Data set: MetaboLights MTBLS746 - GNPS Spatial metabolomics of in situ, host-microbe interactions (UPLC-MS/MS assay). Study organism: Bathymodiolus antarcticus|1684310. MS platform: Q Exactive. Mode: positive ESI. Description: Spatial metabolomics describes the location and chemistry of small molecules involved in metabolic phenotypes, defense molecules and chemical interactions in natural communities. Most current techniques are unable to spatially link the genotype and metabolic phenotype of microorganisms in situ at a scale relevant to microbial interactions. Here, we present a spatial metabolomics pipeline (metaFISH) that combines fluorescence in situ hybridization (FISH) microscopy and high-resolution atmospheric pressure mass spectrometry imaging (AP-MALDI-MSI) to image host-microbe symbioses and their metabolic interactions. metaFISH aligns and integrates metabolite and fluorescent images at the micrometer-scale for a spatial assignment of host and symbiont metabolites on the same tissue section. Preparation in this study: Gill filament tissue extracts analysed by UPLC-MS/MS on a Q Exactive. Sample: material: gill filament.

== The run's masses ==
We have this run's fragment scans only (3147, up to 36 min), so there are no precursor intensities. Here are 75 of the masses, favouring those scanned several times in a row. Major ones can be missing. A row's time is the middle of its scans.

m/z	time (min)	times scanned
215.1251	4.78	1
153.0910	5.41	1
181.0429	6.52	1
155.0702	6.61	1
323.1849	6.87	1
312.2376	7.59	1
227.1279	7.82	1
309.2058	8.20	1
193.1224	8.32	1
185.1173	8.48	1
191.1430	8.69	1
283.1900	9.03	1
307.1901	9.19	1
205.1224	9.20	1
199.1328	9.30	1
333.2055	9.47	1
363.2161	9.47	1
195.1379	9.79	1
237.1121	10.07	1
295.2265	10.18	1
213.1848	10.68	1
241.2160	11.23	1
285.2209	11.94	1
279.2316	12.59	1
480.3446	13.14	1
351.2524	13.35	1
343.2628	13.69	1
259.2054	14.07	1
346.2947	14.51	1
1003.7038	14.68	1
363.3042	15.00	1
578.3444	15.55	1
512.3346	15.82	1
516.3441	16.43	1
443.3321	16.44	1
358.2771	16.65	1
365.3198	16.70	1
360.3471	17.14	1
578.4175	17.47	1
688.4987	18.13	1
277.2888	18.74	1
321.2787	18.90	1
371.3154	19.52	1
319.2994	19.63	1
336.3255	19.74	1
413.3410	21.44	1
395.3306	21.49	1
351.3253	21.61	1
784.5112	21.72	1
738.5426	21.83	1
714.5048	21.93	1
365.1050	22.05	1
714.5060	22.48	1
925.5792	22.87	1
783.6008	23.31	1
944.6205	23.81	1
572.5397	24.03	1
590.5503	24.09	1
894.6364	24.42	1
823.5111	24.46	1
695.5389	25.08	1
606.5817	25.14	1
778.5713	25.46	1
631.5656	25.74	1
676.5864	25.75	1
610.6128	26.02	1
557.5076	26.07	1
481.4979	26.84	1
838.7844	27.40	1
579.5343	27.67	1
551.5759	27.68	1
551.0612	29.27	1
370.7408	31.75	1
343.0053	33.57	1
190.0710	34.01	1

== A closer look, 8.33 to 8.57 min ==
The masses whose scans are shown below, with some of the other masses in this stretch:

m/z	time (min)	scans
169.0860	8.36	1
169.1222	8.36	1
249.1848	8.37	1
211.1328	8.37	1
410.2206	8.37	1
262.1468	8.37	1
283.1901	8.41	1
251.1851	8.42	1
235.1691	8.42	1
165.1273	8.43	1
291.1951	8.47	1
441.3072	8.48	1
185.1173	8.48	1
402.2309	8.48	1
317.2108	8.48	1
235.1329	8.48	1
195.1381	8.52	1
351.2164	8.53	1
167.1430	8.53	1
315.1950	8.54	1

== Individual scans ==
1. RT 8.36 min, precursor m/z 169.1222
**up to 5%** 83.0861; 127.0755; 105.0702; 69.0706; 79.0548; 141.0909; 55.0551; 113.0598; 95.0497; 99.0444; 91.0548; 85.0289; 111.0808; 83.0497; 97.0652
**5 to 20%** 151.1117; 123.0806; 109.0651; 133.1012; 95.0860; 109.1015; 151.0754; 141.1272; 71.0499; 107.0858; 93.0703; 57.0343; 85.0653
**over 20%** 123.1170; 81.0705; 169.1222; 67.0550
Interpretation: Ion formula C10H17O2+; adduct and structure open.
Annotated peaks: 57.0343: C3H5O+; 67.0550: C5H7+; 71.0499: C4H7O+ (loss of C6H10O); 81.0705: C6H9+ (loss of C4H8O2); 83.0861: C6H11+ (loss of C4H6O2); 85.0653: C5H9O+ (loss of C5H8O); 93.0703: C7H9+ (loss of C3H8O2); 95.0860: C7H11+ (loss of C3H6O2); 105.0702: C8H9+; 107.0858: C8H11+ (loss of C2H6O2); 109.0651: C7H9O+ (loss of C3H8O); 109.1015: C8H13+ (loss of C2H4O2); 123.0806: C8H11O+ (loss of C2H6O); 123.1170: C9H15+ (loss of CH2O2); 127.0755: C7H11O2+ (loss of C3H6); 133.1012: C10H13+ (loss of 2 H2O); 141.1272: C9H17O+ (loss of CO); 151.1117: C10H15O+ (loss of H2O); 169.1222: precursor

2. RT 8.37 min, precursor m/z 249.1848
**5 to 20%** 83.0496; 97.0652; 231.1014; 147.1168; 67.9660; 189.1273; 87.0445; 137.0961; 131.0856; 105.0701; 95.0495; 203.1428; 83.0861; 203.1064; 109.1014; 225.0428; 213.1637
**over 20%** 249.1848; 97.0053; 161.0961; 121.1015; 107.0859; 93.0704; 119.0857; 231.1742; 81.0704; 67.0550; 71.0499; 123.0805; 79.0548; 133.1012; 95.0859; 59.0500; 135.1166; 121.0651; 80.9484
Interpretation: Ion formula C16H25O2+; adduct and structure open.
Annotated peaks: 59.0500: C3H7O+; 67.0550: C5H7+; 71.0499: C4H7O+; 79.0548: C6H7+; 81.0704: C6H9+; 83.0496: C5H7O+; 83.0861: C6H11+; 87.0445: C4H7O2+; 93.0704: C7H9+; 95.0495: C6H7O+; 95.0859: C7H11+; 97.0652: C6H9O+; 105.0701: C8H9+; 107.0859: C8H11+; 109.1014: C8H13+; 119.0857: C9H11+; 121.0651: C8H9O+; 123.0805: C8H11O+; 131.0856: C10H11+; 133.1012: C10H13+; 135.1166: C10H15+; 137.0961: C9H13O+; 147.1168: C11H15+; 161.0961: C11H13O+ (loss of C5H12O); 189.1273: C13H17O+ (loss of C3H8O); 203.1428: C14H19O+ (loss of C2H6O); 213.1637: C16H21+ (loss of 2 H2O); 231.1742: C16H23O+ (loss of H2O); 249.1848: precursor

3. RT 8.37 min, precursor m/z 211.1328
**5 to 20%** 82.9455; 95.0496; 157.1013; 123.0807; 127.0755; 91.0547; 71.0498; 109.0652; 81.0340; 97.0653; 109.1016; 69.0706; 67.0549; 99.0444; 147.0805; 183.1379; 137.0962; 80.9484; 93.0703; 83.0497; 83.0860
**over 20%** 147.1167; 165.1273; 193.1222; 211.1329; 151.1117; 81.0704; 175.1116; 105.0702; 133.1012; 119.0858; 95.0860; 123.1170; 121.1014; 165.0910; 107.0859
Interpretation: Ion formula C12H19O3+; adduct and structure open.
Annotated peaks: 67.0549: C5H7+; 69.0706: C5H9+; 71.0498: C4H7O+; 81.0340: C5H5O+; 81.0704: C6H9+; 83.0497: C5H7O+; 83.0860: C6H11+; 91.0547: C7H7+; 93.0703: C7H9+; 95.0496: C6H7O+; 95.0860: C7H11+; 97.0653: C6H9O+; 99.0444: C5H7O2+; 105.0702: C8H9+; 107.0859: C8H11+; 109.0652: C7H9O+; 109.1016: C8H13+; 119.0858: C9H11+ (loss of C3H8O3); 123.0807: C8H11O+ (loss of C4H8O2); 123.1170: C9H15+ (loss of C3H4O3); 127.0755: C7H11O2+ (loss of C5H8O); 133.1012: C10H13+ (loss of C2H6O3); 137.0962: C9H13O+ (loss of C3H6O2); 147.0805: C10H11O+; 147.1167: C11H15+ (loss of CH2O2 + H2O); 151.1117: C10H15O+ (loss of C2H4O2); 157.1013: C12H13+ (loss of 3 H2O); 165.0910: C10H13O2+ (loss of C2H6O); 165.1273: C11H17O+ (loss of CH2O2); 175.1116: C12H15O+ (loss of 2 H2O); 183.1379: C11H19O2+ (loss of CO); 193.1222: C12H17O2+ (loss of H2O); 211.1329: precursor

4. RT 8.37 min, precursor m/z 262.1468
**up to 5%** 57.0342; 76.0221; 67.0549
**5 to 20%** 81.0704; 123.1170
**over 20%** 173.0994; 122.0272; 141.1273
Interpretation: Ion C12H24NO3S+, likely [M+H]+ of C12H23NO3S; structure open.
Annotated peaks: 57.0342: C3H5O+; 81.0704: C6H9+; 122.0272: C3H8NO2S+; 123.1170: C9H15+; 141.1273: C9H17O+; 173.0994: C9H17OS+ (loss of C3H7NO2)

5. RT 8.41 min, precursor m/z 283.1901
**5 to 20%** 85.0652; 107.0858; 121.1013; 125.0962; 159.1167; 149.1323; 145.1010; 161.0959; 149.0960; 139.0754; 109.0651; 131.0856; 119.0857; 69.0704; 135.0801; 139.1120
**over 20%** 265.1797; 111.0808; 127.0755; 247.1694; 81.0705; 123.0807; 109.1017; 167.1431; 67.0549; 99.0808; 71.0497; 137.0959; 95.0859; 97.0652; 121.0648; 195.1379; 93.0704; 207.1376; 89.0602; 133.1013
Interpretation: Ion formula C16H27O4+; adduct and structure open.
Annotated peaks: 67.0549: C5H7+; 69.0704: C5H9+; 71.0497: C4H7O+; 81.0705: C6H9+; 85.0652: C5H9O+; 93.0704: C7H9+; 95.0859: C7H11+; 97.0652: C6H9O+; 99.0808: C6H11O+; 107.0858: C8H11+; 109.0651: C7H9O+; 109.1017: C8H13+; 111.0808: C7H11O+; 119.0857: C9H11+; 121.0648: C8H9O+; 123.0807: C8H11O+; 125.0962: C8H13O+; 127.0755: C7H11O2+; 131.0856: C10H11+; 133.1013: C10H13+; 135.0801: C9H11O+; 137.0959: C9H13O+; 139.0754: C8H11O2+; 139.1120: C9H15O+; 145.1010: C11H13+; 149.0960: C10H13O+; 149.1323: C11H17+; 167.1431: C11H19O+; 195.1379: C12H19O2+ (loss of C4H8O2); 207.1376: C13H19O2+ (loss of C3H8O2); 247.1694: C16H23O2+ (loss of 2 H2O); 265.1797: C16H25O3+ (loss of H2O)

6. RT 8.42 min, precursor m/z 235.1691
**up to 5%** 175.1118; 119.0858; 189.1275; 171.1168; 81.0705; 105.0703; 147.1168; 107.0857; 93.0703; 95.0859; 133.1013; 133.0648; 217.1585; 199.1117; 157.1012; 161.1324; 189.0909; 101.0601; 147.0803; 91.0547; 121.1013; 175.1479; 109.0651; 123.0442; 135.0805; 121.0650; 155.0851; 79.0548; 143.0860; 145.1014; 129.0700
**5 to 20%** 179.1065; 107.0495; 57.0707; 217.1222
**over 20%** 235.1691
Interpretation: Ion C15H23O2+, likely [M+H]+ of C15H22O2; structure open.
Annotated peaks: 57.0707: C4H9+; 79.0548: C6H7+; 81.0705: C6H9+; 91.0547: C7H7+; 93.0703: C7H9+; 95.0859: C7H11+; 101.0601: C5H9O2+; 105.0703: C8H9+; 107.0495: C7H7O+; 107.0857: C8H11+; 109.0651: C7H9O+; 119.0858: C9H11+; 121.0650: C8H9O+; 123.0442: C7H7O2+; 129.0700: C10H9+; 133.0648: C9H9O+; 133.1013: C10H13+; 135.0805: C9H11O+; 145.1014: C11H13+ (loss of C4H10O2); 147.0803: C10H11O+ (loss of C5H12O); 147.1168: C11H15+ (loss of C4H8O2); 155.0851: C12H11+; 157.1012: C12H13+; 161.1324: C12H17+ (loss of C3H6O2); 171.1168: C13H15+; 175.1118: C12H15O+ (loss of C3H8O); 175.1479: C13H19+ (loss of C2H4O2); 179.1065: C11H15O2+ (loss of C4H8); 189.1275: C13H17O+ (loss of C2H6O); 217.1585: C15H21O+ (loss of H2O); 235.1691: precursor
Structure candidates for C15H22O2 [M+H]+, most likely first: 3,5-Ditert-butyl-4-hydroxybenzaldehyde, CC(C)(C)c1cc(C=O)cc(C(C)(C)C)c1O, p=0.20; 3,5-Di-tert-butylsalicylaldehyde, CC(C)(C)c1cc(C=O)c(O)c(C(C)(C)C)c1, p=0.04; something else, p=0.76

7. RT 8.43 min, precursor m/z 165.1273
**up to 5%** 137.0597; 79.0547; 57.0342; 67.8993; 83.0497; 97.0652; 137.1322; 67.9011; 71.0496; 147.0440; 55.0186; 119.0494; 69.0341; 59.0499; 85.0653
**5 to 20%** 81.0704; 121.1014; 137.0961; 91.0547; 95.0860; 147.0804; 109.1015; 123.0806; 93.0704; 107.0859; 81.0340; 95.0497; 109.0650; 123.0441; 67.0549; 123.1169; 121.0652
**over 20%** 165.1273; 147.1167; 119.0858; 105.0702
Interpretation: Ion formula C11H17O+; adduct and structure open.
Annotated peaks: 55.0186: C3H3O+; 57.0342: C3H5O+; 67.0549: C5H7+ (loss of C6H10O); 71.0496: C4H7O+ (loss of C7H10); 79.0547: C6H7+ (loss of C5H10O); 81.0340: C5H5O+ (loss of C6H12); 81.0704: C6H9+ (loss of C5H8O); 83.0497: C5H7O+ (loss of C6H10); 91.0547: C7H7+ (loss of C4H10O); 93.0704: C7H9+ (loss of C4H8O); 95.0497: C6H7O+ (loss of C5H10); 95.0860: C7H11+ (loss of C4H6O); 97.0652: C6H9O+ (loss of C5H8); 105.0702: C8H9+ (loss of C3H8O); 107.0859: C8H11+ (loss of C3H6O); 109.0650: C7H9O+ (loss of C4H8); 109.1015: C8H13+ (loss of C3H4O); 119.0858: C9H11+ (loss of C2H6O); 121.0652: C8H9O+ (loss of C3H8); 123.0806: C8H11O+ (loss of C3H6); 123.1169: C9H15+ (loss of C2H2O); 137.0961: C9H13O+ (loss of C2H4); 137.1322: C10H17+ (loss of CO); 147.1167: C11H15+ (loss of H2O); 165.1273: precursor

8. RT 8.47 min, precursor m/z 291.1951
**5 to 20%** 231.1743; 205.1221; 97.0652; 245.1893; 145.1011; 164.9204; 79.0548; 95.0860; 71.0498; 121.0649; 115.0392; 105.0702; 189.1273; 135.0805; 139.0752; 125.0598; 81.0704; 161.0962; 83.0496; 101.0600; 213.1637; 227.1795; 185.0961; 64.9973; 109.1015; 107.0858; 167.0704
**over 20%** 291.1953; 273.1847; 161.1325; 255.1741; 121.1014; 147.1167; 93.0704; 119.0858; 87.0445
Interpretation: Ion formula C18H27O3+; adduct and structure open.
Annotated peaks: 71.0498: C4H7O+; 79.0548: C6H7+; 81.0704: C6H9+; 83.0496: C5H7O+; 87.0445: C4H7O2+; 93.0704: C7H9+; 95.0860: C7H11+; 97.0652: C6H9O+; 101.0600: C5H9O2+; 105.0702: C8H9+; 107.0858: C8H11+; 109.1015: C8H13+; 115.0392: C5H7O3+; 119.0858: C9H11+; 121.0649: C8H9O+; 125.0598: C7H9O2+; 135.0805: C9H11O+; 139.0752: C8H11O2+; 145.1011: C11H13+; 147.1167: C11H15+; 161.0962: C11H13O+; 161.1325: C12H17+; 167.0704: C9H11O3+; 189.1273: C13H17O+; 205.1221: C13H17O2+ (loss of C5H10O); 213.1637: C16H21+ (loss of C2H6O3); 227.1795: C17H23+ (loss of CH2O2 + H2O); 231.1743: C16H23O+ (loss of C2H4O2); 255.1741: C18H23O+ (loss of 2 H2O); 273.1847: C18H25O2+ (loss of H2O); 291.1953: precursor

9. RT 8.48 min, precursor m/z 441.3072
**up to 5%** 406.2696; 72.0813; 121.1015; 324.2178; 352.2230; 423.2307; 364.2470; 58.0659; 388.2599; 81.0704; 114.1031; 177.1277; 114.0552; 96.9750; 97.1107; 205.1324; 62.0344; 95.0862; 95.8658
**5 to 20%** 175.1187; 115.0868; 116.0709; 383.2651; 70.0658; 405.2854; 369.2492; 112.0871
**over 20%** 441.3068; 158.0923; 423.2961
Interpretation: Ion C22H41N4O5+, likely [M+H]+ of C22H40N4O5; structure open.
Annotated peaks: 58.0659: C3H8N+; 70.0658: C4H8N+; 72.0813: C4H10N+; 81.0704: C6H9+; 112.0871: C5H10N3+; 114.0552: C5H8NO2+; 114.1031: C5H12N3+; 115.0868: C5H11N2O+; 116.0709: C5H10NO2+; 158.0923: C6H12N3O2+; 175.1187: C6H15N4O2+; 177.1277: C12H17O+; 324.2178: C18H30NO4+; 352.2230: C18H30N3O4+ (loss of C4H11NO); 383.2651: C19H35N4O4+ (loss of C3H6O); 388.2599: C22H34N3O3+ (loss of 2 H2O + NH3); 441.3068: precursor

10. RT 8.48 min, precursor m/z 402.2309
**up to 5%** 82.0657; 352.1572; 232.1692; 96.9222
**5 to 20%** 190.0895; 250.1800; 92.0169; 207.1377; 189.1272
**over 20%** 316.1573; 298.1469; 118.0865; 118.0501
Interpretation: Low-mass fragments fit 118.0865 C5H12NO2+, 118.0501 C4H8NO3+. Formula: undetermined. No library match.

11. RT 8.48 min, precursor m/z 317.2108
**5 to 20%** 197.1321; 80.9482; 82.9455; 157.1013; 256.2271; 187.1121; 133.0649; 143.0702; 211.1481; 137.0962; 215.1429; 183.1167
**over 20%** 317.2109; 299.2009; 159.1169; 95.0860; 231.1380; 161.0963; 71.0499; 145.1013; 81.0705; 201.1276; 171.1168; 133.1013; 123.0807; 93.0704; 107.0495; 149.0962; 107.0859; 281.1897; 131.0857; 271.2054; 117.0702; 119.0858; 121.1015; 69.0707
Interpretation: Ion formula C20H29O3+; adduct and structure open.
Annotated peaks: 69.0707: C5H9+; 71.0499: C4H7O+; 81.0705: C6H9+; 93.0704: C7H9+; 95.0860: C7H11+; 107.0495: C7H7O+; 107.0859: C8H11+; 117.0702: C9H9+; 119.0858: C9H11+; 123.0807: C8H11O+; 131.0857: C10H11+; 133.0649: C9H9O+; 133.1013: C10H13+; 137.0962: C9H13O+; 143.0702: C7H11O3+; 145.1013: C11H13+; 149.0962: C10H13O+; 157.1013: C12H13+; 159.1169: C12H15+; 161.0963: C11H13O+; 171.1168: C13H15+; 183.1167: C14H15+; 187.1121: C13H15O+; 197.1321: C15H17+; 201.1276: C14H17O+; 211.1481: C16H19+; 215.1429: C15H19O+; 231.1380: C15H19O2+ (loss of C5H10O); 271.2054: C19H27O+ (loss of CH2O2); 299.2009: C20H27O2+ (loss of H2O); 317.2109: precursor

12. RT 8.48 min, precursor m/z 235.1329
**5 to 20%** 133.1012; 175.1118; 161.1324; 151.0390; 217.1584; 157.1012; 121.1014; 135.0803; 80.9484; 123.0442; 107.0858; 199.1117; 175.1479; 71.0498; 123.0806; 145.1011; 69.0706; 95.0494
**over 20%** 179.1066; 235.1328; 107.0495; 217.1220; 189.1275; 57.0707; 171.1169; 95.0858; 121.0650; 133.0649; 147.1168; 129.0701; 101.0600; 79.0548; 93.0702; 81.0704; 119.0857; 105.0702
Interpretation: Ion formula C14H19O3+; adduct and structure open.
Annotated peaks: 57.0707: C4H9+; 69.0706: C5H9+; 71.0498: C4H7O+; 79.0548: C6H7+; 81.0704: C6H9+; 93.0702: C7H9+; 95.0494: C6H7O+; 95.0858: C7H11+; 101.0600: C5H9O2+; 105.0702: C8H9+; 107.0495: C7H7O+; 107.0858: C8H11+; 119.0857: C9H11+; 121.0650: C8H9O+; 123.0442: C7H7O2+; 123.0806: C8H11O+; 129.0701: C10H9+; 133.0649: C9H9O+; 133.1012: C10H13+; 135.0803: C9H11O+; 145.1011: C11H13+ (loss of C3H6O3); 147.1168: C11H15+ (loss of C3H4O3); 151.0390: C8H7O3+ (loss of C6H12); 157.1012: C12H13+ (loss of C2H6O3); 161.1324: C12H17+ (loss of C2H2O3); 171.1169: C13H15+ (loss of CH2O2 + H2O); 175.1118: C12H15O+ (loss of C2H4O2); 179.1066: C11H15O2+ (loss of C3H4O); 189.1275: C13H17O+ (loss of CH2O2); 199.1117: C14H15O+ (loss of 2 H2O); 217.1220: C14H17O2+ (loss of H2O); 235.1328: precursor

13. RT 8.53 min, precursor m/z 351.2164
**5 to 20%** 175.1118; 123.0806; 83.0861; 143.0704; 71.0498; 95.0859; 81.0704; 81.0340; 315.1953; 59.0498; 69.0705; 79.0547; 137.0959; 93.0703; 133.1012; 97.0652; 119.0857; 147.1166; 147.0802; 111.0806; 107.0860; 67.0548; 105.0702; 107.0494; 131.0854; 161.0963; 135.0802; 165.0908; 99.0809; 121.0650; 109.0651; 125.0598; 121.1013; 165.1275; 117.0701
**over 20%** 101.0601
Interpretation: Ion C20H31O5+, likely [M+H]+ of C20H30O5; structure open.
Annotated peaks: 59.0498: C3H7O+; 67.0548: C5H7+; 69.0705: C5H9+; 71.0498: C4H7O+; 79.0547: C6H7+; 81.0340: C5H5O+; 81.0704: C6H9+; 83.0861: C6H11+; 93.0703: C7H9+; 95.0859: C7H11+; 97.0652: C6H9O+; 99.0809: C6H11O+; 101.0601: C5H9O2+; 105.0702: C8H9+; 107.0494: C7H7O+; 107.0860: C8H11+; 109.0651: C7H9O+; 111.0806: C7H11O+; 117.0701: C9H9+; 119.0857: C9H11+; 121.0650: C8H9O+; 123.0806: C8H11O+; 125.0598: C7H9O2+; 131.0854: C10H11+; 133.1012: C10H13+; 135.0802: C9H11O+; 137.0959: C9H13O+; 143.0704: C7H11O3+; 147.0802: C10H11O+; 147.1166: C11H15+; 161.0963: C11H13O+; 165.0908: C10H13O2+; 165.1275: C11H17O+; 175.1118: C12H15O+; 315.1953: C20H27O3+ (loss of 2 H2O)

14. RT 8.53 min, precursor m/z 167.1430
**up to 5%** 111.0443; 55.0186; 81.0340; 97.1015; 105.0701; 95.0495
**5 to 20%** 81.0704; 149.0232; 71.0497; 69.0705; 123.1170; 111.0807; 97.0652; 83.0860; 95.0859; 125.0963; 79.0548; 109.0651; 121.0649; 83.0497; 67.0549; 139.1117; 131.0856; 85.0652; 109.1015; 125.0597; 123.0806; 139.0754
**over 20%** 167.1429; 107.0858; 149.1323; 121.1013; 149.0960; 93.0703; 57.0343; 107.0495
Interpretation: Ion formula C11H19O+; adduct and structure open.
Annotated peaks: 55.0186: C3H3O+; 57.0343: C3H5O+; 67.0549: C5H7+; 69.0705: C5H9+ (loss of C6H10O); 71.0497: C4H7O+ (loss of C7H12); 79.0548: C6H7+ (loss of C5H12O); 81.0340: C5H5O+ (loss of C6H14); 81.0704: C6H9+ (loss of C5H10O); 83.0497: C5H7O+ (loss of C6H12); 83.0860: C6H11+ (loss of C5H8O); 85.0652: C5H9O+ (loss of C6H10); 93.0703: C7H9+ (loss of C4H10O); 95.0495: C6H7O+ (loss of C5H12); 95.0859: C7H11+ (loss of C4H8O); 97.0652: C6H9O+ (loss of C5H10); 97.1015: C7H13+ (loss of C4H6O); 105.0701: C8H9+; 107.0858: C8H11+ (loss of C3H8O); 109.0651: C7H9O+ (loss of C4H10); 109.1015: C8H13+ (loss of C3H6O); 111.0807: C7H11O+ (loss of C4H8); 123.0806: C8H11O+ (loss of C3H8); 123.1170: C9H15+ (loss of C2H4O); 125.0963: C8H13O+ (loss of C3H6); 139.1117: C9H15O+ (loss of C2H4); 149.1323: C11H17+ (loss of H2O); 167.1429: precursor

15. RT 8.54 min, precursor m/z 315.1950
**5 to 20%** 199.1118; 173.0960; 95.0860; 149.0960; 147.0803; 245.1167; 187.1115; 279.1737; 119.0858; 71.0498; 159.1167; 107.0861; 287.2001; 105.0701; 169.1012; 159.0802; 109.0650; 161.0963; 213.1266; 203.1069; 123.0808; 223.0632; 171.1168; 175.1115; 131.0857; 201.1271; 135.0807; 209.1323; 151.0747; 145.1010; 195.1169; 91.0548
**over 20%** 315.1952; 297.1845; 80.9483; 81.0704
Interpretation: Elutes with scan 13, and the two masses fit one molecule, C20H30O5, as [M+H]+ there and [M+H-2H2O]+ here. The ion is then C20H27O3+.
Annotated peaks: 71.0498: C4H7O+; 81.0704: C6H9+; 91.0548: C7H7+; 95.0860: C7H11+; 105.0701: C8H9+; 107.0861: C8H11+; 109.0650: C7H9O+; 119.0858: C9H11+; 123.0808: C8H11O+; 131.0857: C10H11+; 135.0807: C9H11O+; 145.1010: C11H13+; 147.0803: C10H11O+; 149.0960: C10H13O+; 159.0802: C11H11O+; 159.1167: C12H15+; 161.0963: C11H13O+; 169.1012: C13H13+; 171.1168: C13H15+; 173.0960: C12H13O+; 175.1115: C12H15O+; 187.1115: C13H15O+; 195.1169: C15H15+; 199.1118: C14H15O+; 201.1271: C14H17O+; 203.1069: C13H15O2+; 209.1323: C16H17+; 315.1952: precursor
Structure candidates for C20H26O3 [M+H]+, most likely first: 4-Oxoretinoic acid, CC(C=CC1=C(C)C(=O)CCC1(C)C)=CC=CC(C)=CC(=O)O, p=0.15; something else, p=0.85

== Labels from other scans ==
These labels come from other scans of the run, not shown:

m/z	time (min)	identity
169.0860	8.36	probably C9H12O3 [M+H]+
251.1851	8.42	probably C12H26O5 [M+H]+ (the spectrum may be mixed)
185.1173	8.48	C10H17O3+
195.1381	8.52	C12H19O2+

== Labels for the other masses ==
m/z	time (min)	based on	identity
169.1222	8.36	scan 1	C10H17O2+
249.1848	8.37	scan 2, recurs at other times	C16H25O2+ (perhaps background, or a peak's tail)
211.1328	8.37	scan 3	C12H19O3+
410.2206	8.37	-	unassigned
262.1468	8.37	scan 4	probably C12H23NO3S [M+H]+
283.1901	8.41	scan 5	C16H27O4+
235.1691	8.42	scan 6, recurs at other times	probably C15H22O2 [M+H]+ (perhaps background, or a peak's tail)
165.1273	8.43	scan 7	C11H17O+
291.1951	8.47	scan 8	C18H27O3+
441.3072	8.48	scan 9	probably C22H40N4O5 [M+H]+
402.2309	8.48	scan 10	unassigned
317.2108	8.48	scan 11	C20H29O3+
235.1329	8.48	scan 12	C14H19O3+
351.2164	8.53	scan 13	probably C20H30O5 [M+H]+
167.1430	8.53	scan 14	C11H19O+
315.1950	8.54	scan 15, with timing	probably [M+H-2H2O]+ of the molecule that gives 351.2164 (C20H30O5)

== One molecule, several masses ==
- At 8.53 min, 2 masses probably come from one molecule, C20H30O5: 351.2164 [M+H]+ and 315.1950 [M+H-2H2O]+.